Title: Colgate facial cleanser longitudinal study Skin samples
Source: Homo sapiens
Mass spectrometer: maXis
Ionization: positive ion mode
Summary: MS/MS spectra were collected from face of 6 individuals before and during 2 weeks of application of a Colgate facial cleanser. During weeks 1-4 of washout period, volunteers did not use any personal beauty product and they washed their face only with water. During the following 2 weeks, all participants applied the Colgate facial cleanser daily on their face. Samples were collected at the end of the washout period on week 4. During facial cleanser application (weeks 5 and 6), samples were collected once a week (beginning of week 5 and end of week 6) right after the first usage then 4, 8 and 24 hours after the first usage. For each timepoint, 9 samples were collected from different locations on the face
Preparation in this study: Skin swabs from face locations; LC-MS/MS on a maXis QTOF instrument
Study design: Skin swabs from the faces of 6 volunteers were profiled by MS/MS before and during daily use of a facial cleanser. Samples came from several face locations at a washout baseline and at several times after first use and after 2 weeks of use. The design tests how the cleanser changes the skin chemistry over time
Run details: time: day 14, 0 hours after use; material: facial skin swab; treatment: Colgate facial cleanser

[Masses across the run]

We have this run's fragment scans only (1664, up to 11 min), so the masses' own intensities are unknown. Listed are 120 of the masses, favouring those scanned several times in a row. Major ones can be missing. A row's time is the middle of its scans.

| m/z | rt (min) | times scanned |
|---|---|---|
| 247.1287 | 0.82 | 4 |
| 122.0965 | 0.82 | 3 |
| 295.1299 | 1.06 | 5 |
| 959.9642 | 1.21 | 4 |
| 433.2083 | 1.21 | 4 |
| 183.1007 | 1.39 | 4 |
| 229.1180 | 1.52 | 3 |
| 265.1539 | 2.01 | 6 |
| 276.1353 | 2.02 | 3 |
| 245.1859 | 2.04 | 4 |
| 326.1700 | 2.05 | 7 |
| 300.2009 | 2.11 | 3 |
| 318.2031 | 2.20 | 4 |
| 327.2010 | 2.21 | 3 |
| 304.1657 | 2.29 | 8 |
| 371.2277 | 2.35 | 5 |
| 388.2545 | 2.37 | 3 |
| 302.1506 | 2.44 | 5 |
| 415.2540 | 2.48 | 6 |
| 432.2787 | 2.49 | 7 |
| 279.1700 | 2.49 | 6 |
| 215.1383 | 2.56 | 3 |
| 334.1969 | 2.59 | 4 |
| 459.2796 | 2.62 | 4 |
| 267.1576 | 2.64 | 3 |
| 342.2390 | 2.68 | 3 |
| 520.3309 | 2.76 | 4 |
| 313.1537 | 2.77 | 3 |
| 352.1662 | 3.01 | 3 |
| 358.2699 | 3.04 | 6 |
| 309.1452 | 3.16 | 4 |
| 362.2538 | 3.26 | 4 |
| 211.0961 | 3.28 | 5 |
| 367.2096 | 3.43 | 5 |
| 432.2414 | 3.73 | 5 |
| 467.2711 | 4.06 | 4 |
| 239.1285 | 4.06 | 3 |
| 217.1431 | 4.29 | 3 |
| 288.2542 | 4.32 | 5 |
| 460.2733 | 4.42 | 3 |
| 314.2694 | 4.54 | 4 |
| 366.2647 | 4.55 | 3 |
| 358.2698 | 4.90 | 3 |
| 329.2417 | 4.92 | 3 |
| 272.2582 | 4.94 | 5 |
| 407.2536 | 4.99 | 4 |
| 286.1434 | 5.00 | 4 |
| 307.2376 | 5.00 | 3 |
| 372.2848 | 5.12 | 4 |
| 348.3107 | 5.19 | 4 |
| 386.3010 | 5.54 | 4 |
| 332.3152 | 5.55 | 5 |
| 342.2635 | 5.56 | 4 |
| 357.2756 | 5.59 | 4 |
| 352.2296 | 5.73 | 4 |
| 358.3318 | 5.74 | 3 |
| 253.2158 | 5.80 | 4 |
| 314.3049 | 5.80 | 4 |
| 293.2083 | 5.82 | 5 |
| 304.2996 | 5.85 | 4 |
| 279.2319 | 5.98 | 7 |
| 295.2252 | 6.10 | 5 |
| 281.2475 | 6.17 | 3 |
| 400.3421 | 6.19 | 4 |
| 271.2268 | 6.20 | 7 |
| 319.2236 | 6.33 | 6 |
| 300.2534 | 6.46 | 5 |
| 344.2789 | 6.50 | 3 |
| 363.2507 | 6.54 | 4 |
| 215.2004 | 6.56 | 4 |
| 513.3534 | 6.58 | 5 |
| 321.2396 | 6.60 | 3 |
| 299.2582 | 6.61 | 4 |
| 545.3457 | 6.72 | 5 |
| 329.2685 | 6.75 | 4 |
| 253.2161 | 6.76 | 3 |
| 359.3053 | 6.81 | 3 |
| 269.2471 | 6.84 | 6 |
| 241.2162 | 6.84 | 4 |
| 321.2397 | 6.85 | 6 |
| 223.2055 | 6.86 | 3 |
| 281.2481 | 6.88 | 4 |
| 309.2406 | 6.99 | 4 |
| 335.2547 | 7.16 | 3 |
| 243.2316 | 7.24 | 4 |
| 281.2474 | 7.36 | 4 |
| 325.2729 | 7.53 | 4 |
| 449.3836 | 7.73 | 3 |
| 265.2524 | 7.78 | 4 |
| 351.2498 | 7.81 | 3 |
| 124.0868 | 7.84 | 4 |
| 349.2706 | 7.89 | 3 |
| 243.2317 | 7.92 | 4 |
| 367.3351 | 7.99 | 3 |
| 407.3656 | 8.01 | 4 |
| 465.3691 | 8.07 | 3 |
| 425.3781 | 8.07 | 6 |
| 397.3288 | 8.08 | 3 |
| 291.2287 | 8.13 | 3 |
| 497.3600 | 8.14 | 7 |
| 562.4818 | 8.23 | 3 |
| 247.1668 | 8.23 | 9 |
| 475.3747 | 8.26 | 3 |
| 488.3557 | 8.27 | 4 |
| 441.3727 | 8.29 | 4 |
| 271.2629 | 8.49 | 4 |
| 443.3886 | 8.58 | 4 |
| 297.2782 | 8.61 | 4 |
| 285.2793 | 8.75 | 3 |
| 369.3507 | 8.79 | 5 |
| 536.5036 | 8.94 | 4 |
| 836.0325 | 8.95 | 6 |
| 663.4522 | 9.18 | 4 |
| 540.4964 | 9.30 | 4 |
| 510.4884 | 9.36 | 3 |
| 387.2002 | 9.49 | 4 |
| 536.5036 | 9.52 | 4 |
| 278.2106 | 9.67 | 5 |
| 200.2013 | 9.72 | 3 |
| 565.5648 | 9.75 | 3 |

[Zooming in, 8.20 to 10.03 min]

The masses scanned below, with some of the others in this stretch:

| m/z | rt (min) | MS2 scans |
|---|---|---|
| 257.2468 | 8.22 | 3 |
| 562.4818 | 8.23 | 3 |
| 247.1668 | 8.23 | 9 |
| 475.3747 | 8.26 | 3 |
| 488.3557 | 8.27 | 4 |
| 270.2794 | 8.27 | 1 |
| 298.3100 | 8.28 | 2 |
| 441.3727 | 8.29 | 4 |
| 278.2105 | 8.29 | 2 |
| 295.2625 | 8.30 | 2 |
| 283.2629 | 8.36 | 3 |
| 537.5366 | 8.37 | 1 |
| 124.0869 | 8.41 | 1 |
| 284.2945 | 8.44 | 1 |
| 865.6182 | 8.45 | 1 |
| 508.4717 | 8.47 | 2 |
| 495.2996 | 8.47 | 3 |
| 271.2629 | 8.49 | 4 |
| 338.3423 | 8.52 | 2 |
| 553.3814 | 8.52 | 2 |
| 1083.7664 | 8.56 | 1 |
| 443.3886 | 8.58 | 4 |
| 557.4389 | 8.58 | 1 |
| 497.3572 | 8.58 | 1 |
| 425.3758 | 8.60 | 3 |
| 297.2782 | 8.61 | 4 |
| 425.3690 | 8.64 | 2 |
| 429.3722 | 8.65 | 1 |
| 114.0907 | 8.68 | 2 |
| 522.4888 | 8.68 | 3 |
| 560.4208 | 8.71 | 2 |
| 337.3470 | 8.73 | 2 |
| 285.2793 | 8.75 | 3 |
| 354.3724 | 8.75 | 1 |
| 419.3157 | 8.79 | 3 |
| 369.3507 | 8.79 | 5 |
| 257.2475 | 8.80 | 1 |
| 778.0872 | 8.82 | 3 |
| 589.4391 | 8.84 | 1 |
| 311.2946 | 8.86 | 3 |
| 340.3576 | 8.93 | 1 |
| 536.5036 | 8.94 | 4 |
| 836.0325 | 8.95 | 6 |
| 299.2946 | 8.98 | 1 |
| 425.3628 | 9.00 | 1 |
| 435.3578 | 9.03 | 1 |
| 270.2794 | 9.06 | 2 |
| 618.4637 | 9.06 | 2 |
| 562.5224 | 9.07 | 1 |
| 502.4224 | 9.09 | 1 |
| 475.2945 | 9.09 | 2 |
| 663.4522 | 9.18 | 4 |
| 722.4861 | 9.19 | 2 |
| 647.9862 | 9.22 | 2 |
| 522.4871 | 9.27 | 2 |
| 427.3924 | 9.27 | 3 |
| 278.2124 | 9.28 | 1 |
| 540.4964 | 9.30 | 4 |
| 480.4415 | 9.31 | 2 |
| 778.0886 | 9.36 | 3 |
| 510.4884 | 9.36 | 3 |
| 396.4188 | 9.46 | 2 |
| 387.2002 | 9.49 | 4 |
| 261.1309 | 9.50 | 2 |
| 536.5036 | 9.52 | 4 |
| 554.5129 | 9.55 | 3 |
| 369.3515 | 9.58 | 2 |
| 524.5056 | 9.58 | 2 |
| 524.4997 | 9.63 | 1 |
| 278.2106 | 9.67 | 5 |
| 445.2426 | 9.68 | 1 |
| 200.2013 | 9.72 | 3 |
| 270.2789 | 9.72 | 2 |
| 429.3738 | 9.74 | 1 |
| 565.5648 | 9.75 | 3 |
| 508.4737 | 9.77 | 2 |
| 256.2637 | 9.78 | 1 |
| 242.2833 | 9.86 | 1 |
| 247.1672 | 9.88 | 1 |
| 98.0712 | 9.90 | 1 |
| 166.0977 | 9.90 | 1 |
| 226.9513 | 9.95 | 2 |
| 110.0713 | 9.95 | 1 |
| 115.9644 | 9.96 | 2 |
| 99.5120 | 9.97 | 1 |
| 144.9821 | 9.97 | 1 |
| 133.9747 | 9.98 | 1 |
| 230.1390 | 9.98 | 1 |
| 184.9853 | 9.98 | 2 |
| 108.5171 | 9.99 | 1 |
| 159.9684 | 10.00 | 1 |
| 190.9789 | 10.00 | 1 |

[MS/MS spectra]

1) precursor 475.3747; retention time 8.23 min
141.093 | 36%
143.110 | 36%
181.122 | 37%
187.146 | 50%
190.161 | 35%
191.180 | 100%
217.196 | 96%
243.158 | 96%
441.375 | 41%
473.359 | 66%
Ion formula probably C30H51O4+. A better scan would help confirm this.

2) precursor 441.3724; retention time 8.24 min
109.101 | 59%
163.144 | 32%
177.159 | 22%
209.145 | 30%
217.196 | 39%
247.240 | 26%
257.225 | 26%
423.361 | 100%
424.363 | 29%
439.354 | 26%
Losses from the precursor: H2O to 423.361. Tentative formulas, best first: C30H49O2+ 0.94. Assuming C30H49O2+: assigned ions: 423.361 C30H47O+, 257.225 C19H29+, 247.240 C18H31+, 217.196 C16H25+, 109.101 C8H13+.

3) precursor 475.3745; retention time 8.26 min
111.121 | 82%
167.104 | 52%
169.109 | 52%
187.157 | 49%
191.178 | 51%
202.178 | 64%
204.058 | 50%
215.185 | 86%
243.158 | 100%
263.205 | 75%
Ion formula probably C30H51O4+. A better scan would help confirm this. Some main peaks are unassigned, so the spectrum may be mixed.

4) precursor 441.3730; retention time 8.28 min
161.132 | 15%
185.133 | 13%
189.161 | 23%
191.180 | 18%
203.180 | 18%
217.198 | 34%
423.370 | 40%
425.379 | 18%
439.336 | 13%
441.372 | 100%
Ion formula probably C30H49O2+.

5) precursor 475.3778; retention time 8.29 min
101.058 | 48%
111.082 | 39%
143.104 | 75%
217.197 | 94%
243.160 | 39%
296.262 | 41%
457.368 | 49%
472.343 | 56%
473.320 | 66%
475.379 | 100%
Ion formula probably C30H51O4+.

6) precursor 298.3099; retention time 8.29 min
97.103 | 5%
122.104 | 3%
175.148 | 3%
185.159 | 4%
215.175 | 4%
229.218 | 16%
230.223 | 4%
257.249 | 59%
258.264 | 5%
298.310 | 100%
Ion formula probably C19H40NO+.

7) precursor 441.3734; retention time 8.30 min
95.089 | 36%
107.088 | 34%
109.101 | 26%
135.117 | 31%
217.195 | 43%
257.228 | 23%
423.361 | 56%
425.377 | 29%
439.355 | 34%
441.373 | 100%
Ion formula probably C30H49O2+.

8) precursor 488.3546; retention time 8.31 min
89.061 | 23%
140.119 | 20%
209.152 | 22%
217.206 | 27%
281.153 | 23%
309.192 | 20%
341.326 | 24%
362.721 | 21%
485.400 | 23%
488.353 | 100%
By mass alone: 89.061 C4H9O2+. Possible markers: 89.061 (polyethylene glycol unit).

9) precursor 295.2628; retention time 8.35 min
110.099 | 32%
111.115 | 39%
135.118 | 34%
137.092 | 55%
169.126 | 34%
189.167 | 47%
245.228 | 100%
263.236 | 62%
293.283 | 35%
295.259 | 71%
Losses from the precursor: CH4O to 263.236. By mass alone: 135.118 C10H15+.

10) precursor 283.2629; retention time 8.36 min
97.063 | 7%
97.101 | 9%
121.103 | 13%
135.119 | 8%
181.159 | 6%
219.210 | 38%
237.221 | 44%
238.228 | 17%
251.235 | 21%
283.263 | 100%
Composition C18H35O2+; not identified further. Estimated probability 1.00. Likely class: Fatty Acyls.
Fragment ions: 283.263: C18H35O2+ (precursor); 251.235: C17H31O+ loss of CH4O; 237.221: C16H29O+ loss of C2H6O; 219.210: C16H27+; 181.159: C12H21O+; 97.101: C7H13+; 97.063: C6H9O+

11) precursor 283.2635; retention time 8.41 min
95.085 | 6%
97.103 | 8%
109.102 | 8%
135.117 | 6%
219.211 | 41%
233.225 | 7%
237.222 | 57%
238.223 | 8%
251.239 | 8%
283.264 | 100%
C18H35O2+; most likely C18H34O2 as [M+H]+. No structure assigned. Estimated probability 0.86. Likely class: Fatty Acyls.
Fragment ions: 283.264: C18H35O2+ (precursor); 237.222: C16H29O+ loss of C2H6O; 233.225: C17H29+; 219.211: C16H27+; 135.117: C10H15+; 109.102: C8H13+; 95.085: C7H11+

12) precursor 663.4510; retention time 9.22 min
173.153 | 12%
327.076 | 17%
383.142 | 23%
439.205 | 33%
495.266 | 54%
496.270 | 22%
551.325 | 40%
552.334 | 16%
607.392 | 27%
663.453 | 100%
Formula C42H63O4P, ion [M+H]+. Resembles Tris(2,4-di-tert-butylphenyl)phosphate (CC(C)(C)c1ccc(OP(=O)(Oc2ccc(C(C)(C)C)cc2C(C)(C)C)Oc2ccc(C(C)(C)C)cc2C(C)(C)C)c(C(C)(C)C)c1) but not peak for peak; possibly an isomer. Class: Organic phosphoric acids and derivatives.
Fragment ions: 663.453: C42H64O4P+ (precursor); 607.392: C38H56O4P+ loss of C4H8; 551.325: C34H48O4P+; 495.266: C30H40O4P+; 439.205: C26H32O4P+; 383.142: C22H24O4P+; 327.076: C18H16O4P+

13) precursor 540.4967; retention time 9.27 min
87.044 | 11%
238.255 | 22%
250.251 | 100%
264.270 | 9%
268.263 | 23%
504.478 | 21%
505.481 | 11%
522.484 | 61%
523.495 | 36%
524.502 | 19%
Composition C33H66NO4+; not identified further. Estimated probability 1.00.
Fragment ions: 522.484: C33H64NO3+ loss of H2O; 504.478: C33H62NO2+ loss of 2 H2O; 268.263: C17H34NO+; 264.270: C18H34N+; 250.251: C17H32N+; 87.044: C4H7O2+

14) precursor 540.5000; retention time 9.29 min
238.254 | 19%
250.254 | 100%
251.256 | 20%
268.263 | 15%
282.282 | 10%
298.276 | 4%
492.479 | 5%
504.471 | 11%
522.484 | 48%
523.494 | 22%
Composition C33H66NO4+; not identified further. Estimated probability 1.00.
Fragment ions: 522.484: C33H64NO3+ loss of H2O; 492.479: C32H62NO2+ loss of CH4O2; 298.276: C18H36NO2+; 268.263: C17H34NO+; 250.254: C17H32N+; 238.254: C16H32N+

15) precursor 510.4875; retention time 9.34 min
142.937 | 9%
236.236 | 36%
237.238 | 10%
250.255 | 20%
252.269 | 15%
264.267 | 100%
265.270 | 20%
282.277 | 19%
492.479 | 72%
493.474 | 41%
[M+H]+ of Cer 32:1;O2, C32H63NO3 (rule-based lipid annotation).
Fragment ions: 492.479: C32H62NO2+ loss of H2O; 282.277: C18H36NO+; 264.267: C18H34N+; 252.269: C17H34N+; 236.236: C16H30N+

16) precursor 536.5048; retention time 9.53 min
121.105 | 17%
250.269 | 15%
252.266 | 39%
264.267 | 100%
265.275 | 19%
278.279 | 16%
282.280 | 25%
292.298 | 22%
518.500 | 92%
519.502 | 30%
The fragments point to ceramide: Cer 18:1;O2/16:1, C34H65NO3, [M+H]+. Double-bond positions are not determined.
Fragment ions: 292.298: C20H38N+; 282.280: C18H36NO+; 264.267: C18H34N+; 252.266: C17H34N+

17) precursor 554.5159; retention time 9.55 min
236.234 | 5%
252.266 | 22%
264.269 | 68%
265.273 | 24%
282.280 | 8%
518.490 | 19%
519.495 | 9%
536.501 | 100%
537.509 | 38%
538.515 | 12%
C34H68NO4+; most likely C34H67NO4 as [M+H]+. No structure assigned. Estimated probability 0.97. Likely class: Organooxygen compounds.
Fragment ions: 536.501: C34H66NO3+ loss of H2O; 518.490: C34H64NO2+ loss of 2 H2O; 282.280: C18H36NO+; 264.269: C18H34N+

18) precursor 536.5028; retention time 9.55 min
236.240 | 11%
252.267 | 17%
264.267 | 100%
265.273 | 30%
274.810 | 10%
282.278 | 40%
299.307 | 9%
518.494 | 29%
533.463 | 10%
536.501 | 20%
Comes out with scan 17, and the two masses fit one molecule, C34H67NO4, as [M+H]+ there and [M+H-H2O]+ here. Going by this scan only: Level 3: Cer 18:1;O2/16:1 | C34H65NO3 | [M+H]+.
Fragment ions: 536.501: C34H66NO3+ (precursor); 518.494: C34H64NO2+ loss of H2O; 282.278: C18H36NO+; 264.267: C18H34N+; 252.267: C17H34N+

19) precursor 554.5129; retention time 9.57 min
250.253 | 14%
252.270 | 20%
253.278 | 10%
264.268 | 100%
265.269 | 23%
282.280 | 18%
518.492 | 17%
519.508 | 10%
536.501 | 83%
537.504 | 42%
C34H68NO4+; most likely C34H67NO4 as [M+H]+. No structure assigned. Estimated probability 0.96. Likely class: Organooxygen compounds.
Fragment ions: 536.501: C34H66NO3+ loss of H2O; 518.492: C34H64NO2+ loss of 2 H2O; 282.280: C18H36NO+; 264.268: C18H34N+; 252.270: C17H34N+; 250.253: C17H32N+

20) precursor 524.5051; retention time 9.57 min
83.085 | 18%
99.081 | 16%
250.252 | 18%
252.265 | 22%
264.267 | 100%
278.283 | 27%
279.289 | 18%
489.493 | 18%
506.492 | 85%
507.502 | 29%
[M+H]+ of Cer 18:1;O2/15:0, C33H65NO3 (rule-based lipid annotation).
Fragment ions: 506.492: C33H64NO2+ loss of H2O; 278.283: C19H36N+; 264.267: C18H34N+; 250.252: C17H32N+; 99.081: C6H11O+; 83.085: C6H11+

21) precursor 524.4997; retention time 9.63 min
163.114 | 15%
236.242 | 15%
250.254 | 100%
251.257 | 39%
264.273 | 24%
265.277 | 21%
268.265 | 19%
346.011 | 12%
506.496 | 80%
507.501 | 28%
C33H66NO3+; most likely C33H65NO3 as [M+H]+. No structure assigned. Estimated probability 0.94. Likely class: Sphingolipids.
Fragment ions: 506.496: C33H64NO2+ loss of H2O; 268.265: C17H34NO+; 250.254: C17H32N+

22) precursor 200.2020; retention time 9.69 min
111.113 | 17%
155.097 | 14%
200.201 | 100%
Ion formula probably C12H26NO+. A better scan would help confirm this.

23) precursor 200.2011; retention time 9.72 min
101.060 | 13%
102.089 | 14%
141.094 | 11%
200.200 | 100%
Ion formula probably C12H26NO+.

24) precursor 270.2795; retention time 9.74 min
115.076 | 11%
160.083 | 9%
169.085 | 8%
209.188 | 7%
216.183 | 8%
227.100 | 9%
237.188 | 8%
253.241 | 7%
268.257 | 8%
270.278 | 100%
Ion formula probably C17H36NO+. A better scan would help confirm this.

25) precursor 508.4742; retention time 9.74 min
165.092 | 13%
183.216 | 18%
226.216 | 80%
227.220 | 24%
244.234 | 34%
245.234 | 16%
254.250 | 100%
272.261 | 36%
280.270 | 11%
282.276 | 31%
Ion formula probably C32H62NO3+. A better scan would help confirm this.

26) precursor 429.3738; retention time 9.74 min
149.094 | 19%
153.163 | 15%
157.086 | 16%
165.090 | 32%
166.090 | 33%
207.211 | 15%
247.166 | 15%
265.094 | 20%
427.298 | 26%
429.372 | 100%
Composition C29H49O2+; not identified further. A better scan would help confirm this.

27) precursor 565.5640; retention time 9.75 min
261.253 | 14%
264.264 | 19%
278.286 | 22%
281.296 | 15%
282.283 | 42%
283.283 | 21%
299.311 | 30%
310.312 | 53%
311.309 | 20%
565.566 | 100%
Ion formula probably C36H73N2O2+.

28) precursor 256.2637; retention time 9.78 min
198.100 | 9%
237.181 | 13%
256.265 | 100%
Ion formula probably C16H34NO+. A better scan would help confirm this.

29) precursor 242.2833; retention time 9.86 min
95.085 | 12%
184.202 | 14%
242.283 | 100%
Composition C16H36N+; not identified further. A better scan would help confirm this.

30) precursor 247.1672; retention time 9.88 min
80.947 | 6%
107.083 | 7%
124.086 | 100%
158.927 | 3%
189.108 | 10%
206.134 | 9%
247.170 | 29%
Ion formula probably C12H19N6+. A better scan would help confirm this. Estimated probability 0.78.
Fragment ions: 124.086: C6H10N3+

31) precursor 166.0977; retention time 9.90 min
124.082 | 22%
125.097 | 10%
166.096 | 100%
Ion formula probably C8H12N3O+. A better scan would help confirm this.

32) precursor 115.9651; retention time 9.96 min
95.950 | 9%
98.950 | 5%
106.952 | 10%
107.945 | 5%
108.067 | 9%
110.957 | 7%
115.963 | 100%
Reads as inorganic or metal-containing ion. A better scan would help confirm this. Estimated probability 0.63.

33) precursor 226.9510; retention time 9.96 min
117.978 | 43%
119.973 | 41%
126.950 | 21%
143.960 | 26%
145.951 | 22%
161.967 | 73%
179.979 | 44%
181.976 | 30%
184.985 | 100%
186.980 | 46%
Reads as salt cluster ion. Estimated probability 0.80.

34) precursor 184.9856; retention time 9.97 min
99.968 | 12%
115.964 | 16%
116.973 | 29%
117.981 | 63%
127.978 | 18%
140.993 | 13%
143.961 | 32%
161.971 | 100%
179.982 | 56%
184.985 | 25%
Reads as inorganic or metal-containing ion. Estimated probability 0.80.

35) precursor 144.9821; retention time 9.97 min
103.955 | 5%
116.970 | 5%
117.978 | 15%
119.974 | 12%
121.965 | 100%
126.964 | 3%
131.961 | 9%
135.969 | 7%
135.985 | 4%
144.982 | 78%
Reads as inorganic or metal-containing ion. Estimated probability 0.80.

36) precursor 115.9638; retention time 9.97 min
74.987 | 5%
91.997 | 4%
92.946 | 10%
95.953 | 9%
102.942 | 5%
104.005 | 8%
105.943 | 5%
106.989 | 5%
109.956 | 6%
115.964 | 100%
Reads as inorganic or metal-containing ion. A better scan would help confirm this. Estimated probability 0.66.

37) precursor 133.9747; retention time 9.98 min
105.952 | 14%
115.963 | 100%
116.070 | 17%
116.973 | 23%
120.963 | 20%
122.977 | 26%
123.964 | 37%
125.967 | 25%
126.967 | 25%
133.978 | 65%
Reads as inorganic or metal-containing ion. A better scan would help confirm this. Estimated probability 0.60.

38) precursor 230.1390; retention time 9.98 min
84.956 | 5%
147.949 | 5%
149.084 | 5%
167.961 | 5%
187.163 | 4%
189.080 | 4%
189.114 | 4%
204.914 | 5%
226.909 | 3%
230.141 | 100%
Ion formula probably C12H16N5+. This ion alone may not settle the call.

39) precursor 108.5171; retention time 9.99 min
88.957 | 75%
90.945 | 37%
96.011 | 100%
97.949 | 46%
Reads as inorganic or metal-containing ion. A better scan would help confirm this. Estimated probability 0.77.

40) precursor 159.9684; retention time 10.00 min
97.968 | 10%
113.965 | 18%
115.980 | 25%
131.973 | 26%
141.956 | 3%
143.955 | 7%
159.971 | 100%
Reads as inorganic or metal-containing ion. Estimated probability 0.80.

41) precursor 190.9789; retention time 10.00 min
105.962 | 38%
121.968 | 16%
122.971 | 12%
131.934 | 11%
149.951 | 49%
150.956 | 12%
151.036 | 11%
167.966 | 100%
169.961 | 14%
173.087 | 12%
Reads as inorganic or metal-containing ion. Estimated probability 0.80.

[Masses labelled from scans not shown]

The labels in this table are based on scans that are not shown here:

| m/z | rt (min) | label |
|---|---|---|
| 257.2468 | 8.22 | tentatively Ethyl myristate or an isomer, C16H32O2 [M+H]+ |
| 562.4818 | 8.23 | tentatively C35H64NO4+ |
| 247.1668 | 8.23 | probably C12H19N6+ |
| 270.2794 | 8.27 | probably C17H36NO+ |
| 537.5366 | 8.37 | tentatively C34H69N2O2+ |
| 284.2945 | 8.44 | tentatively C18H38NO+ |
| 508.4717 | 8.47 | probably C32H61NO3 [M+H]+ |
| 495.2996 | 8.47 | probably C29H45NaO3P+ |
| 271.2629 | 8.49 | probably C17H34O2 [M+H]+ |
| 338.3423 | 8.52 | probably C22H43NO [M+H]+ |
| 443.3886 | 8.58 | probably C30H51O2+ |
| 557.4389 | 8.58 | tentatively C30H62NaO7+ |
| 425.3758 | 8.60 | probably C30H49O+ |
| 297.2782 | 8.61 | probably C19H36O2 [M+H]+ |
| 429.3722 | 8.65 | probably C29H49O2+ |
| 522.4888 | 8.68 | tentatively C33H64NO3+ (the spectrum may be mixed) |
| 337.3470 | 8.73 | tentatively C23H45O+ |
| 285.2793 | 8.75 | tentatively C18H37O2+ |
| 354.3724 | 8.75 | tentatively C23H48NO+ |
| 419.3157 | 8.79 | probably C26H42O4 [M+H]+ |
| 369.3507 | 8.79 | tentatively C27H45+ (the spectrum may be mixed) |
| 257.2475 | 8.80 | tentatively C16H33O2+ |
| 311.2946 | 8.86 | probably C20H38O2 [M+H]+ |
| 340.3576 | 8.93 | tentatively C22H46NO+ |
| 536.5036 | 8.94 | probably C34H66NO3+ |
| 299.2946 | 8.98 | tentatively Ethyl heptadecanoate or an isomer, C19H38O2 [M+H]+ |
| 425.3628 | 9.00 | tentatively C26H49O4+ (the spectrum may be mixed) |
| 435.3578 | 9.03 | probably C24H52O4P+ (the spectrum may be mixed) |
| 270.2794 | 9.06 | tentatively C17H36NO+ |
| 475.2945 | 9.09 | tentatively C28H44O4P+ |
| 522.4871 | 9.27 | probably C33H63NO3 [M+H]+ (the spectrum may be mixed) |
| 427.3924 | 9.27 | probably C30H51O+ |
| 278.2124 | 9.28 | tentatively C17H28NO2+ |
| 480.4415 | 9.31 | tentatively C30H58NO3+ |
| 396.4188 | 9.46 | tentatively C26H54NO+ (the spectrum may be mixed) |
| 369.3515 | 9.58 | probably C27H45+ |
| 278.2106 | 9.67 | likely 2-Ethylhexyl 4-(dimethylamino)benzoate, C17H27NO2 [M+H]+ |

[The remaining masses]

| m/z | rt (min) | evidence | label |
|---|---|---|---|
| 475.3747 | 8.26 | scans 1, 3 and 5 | tentatively C30H51O4+ |
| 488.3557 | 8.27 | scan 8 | unknown |
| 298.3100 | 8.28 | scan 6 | tentatively C19H40NO+ |
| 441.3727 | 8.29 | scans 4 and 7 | tentatively C30H49O2+ |
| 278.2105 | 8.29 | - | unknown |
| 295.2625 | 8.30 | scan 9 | unknown |
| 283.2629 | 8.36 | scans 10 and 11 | probably C18H34O2 [M+H]+ |
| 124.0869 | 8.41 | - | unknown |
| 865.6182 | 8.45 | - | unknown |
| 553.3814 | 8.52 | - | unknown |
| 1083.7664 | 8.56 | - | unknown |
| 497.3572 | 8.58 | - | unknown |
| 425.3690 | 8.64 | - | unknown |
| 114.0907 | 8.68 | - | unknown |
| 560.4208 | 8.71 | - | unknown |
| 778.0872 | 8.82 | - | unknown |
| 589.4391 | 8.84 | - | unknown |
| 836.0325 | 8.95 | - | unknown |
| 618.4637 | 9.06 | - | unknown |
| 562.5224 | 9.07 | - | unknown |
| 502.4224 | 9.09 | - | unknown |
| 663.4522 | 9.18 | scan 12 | tentatively Tris(2,4-di-tert-butylphenyl)phosphate or an isomer, C42H63O4P [M+H]+, usually a lab contaminant |
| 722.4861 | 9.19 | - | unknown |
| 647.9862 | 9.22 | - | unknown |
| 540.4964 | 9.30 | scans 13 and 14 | C33H66NO4+ |
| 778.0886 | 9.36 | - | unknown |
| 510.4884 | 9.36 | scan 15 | Cer 32:1;O2, C32H63NO3 [M+H]+ |
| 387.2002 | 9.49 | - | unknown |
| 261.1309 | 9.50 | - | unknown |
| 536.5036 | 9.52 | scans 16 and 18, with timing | Cer 18:1;O2/16:1, C34H65NO3 [M+H]+, though it may just be [M+H-H2O]+ of the molecule that gives 554.5129 (C34H67NO4) |
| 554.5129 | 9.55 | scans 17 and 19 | probably C34H67NO4 [M+H]+ |
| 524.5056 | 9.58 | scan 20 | Cer 18:1;O2/15:0, C33H65NO3 [M+H]+ |
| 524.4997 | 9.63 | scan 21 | probably C33H65NO3 [M+H]+ |
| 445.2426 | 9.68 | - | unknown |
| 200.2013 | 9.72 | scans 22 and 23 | tentatively C12H26NO+ |
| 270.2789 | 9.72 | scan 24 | tentatively C17H36NO+ |
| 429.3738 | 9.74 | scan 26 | probably C29H49O2+ |
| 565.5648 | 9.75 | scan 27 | tentatively C36H73N2O2+ |
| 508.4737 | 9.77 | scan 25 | tentatively C32H62NO3+ |
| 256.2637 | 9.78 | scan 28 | tentatively C16H34NO+ |
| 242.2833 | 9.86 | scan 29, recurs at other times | probably C16H36N+ (perhaps background, or a peak's tail) |
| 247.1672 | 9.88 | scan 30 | tentatively C12H19N6+ |
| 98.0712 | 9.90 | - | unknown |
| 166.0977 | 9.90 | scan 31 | tentatively C8H12N3O+ |
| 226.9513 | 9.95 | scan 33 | probably a salt cluster ion |
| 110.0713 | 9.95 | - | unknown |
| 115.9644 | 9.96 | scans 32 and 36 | probably an inorganic or metal-containing ion |
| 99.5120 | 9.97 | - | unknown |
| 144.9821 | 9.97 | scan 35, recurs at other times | probably an inorganic or metal-containing ion (perhaps background, or a peak's tail) |
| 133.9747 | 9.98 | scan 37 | probably an inorganic or metal-containing ion |
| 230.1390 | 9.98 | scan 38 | tentatively C12H16N5+ |
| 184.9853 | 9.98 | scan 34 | probably an inorganic or metal-containing ion |
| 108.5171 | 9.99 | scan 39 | probably an inorganic or metal-containing ion |
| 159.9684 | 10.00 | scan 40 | probably an inorganic or metal-containing ion |
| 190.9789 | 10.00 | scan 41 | probably an inorganic or metal-containing ion |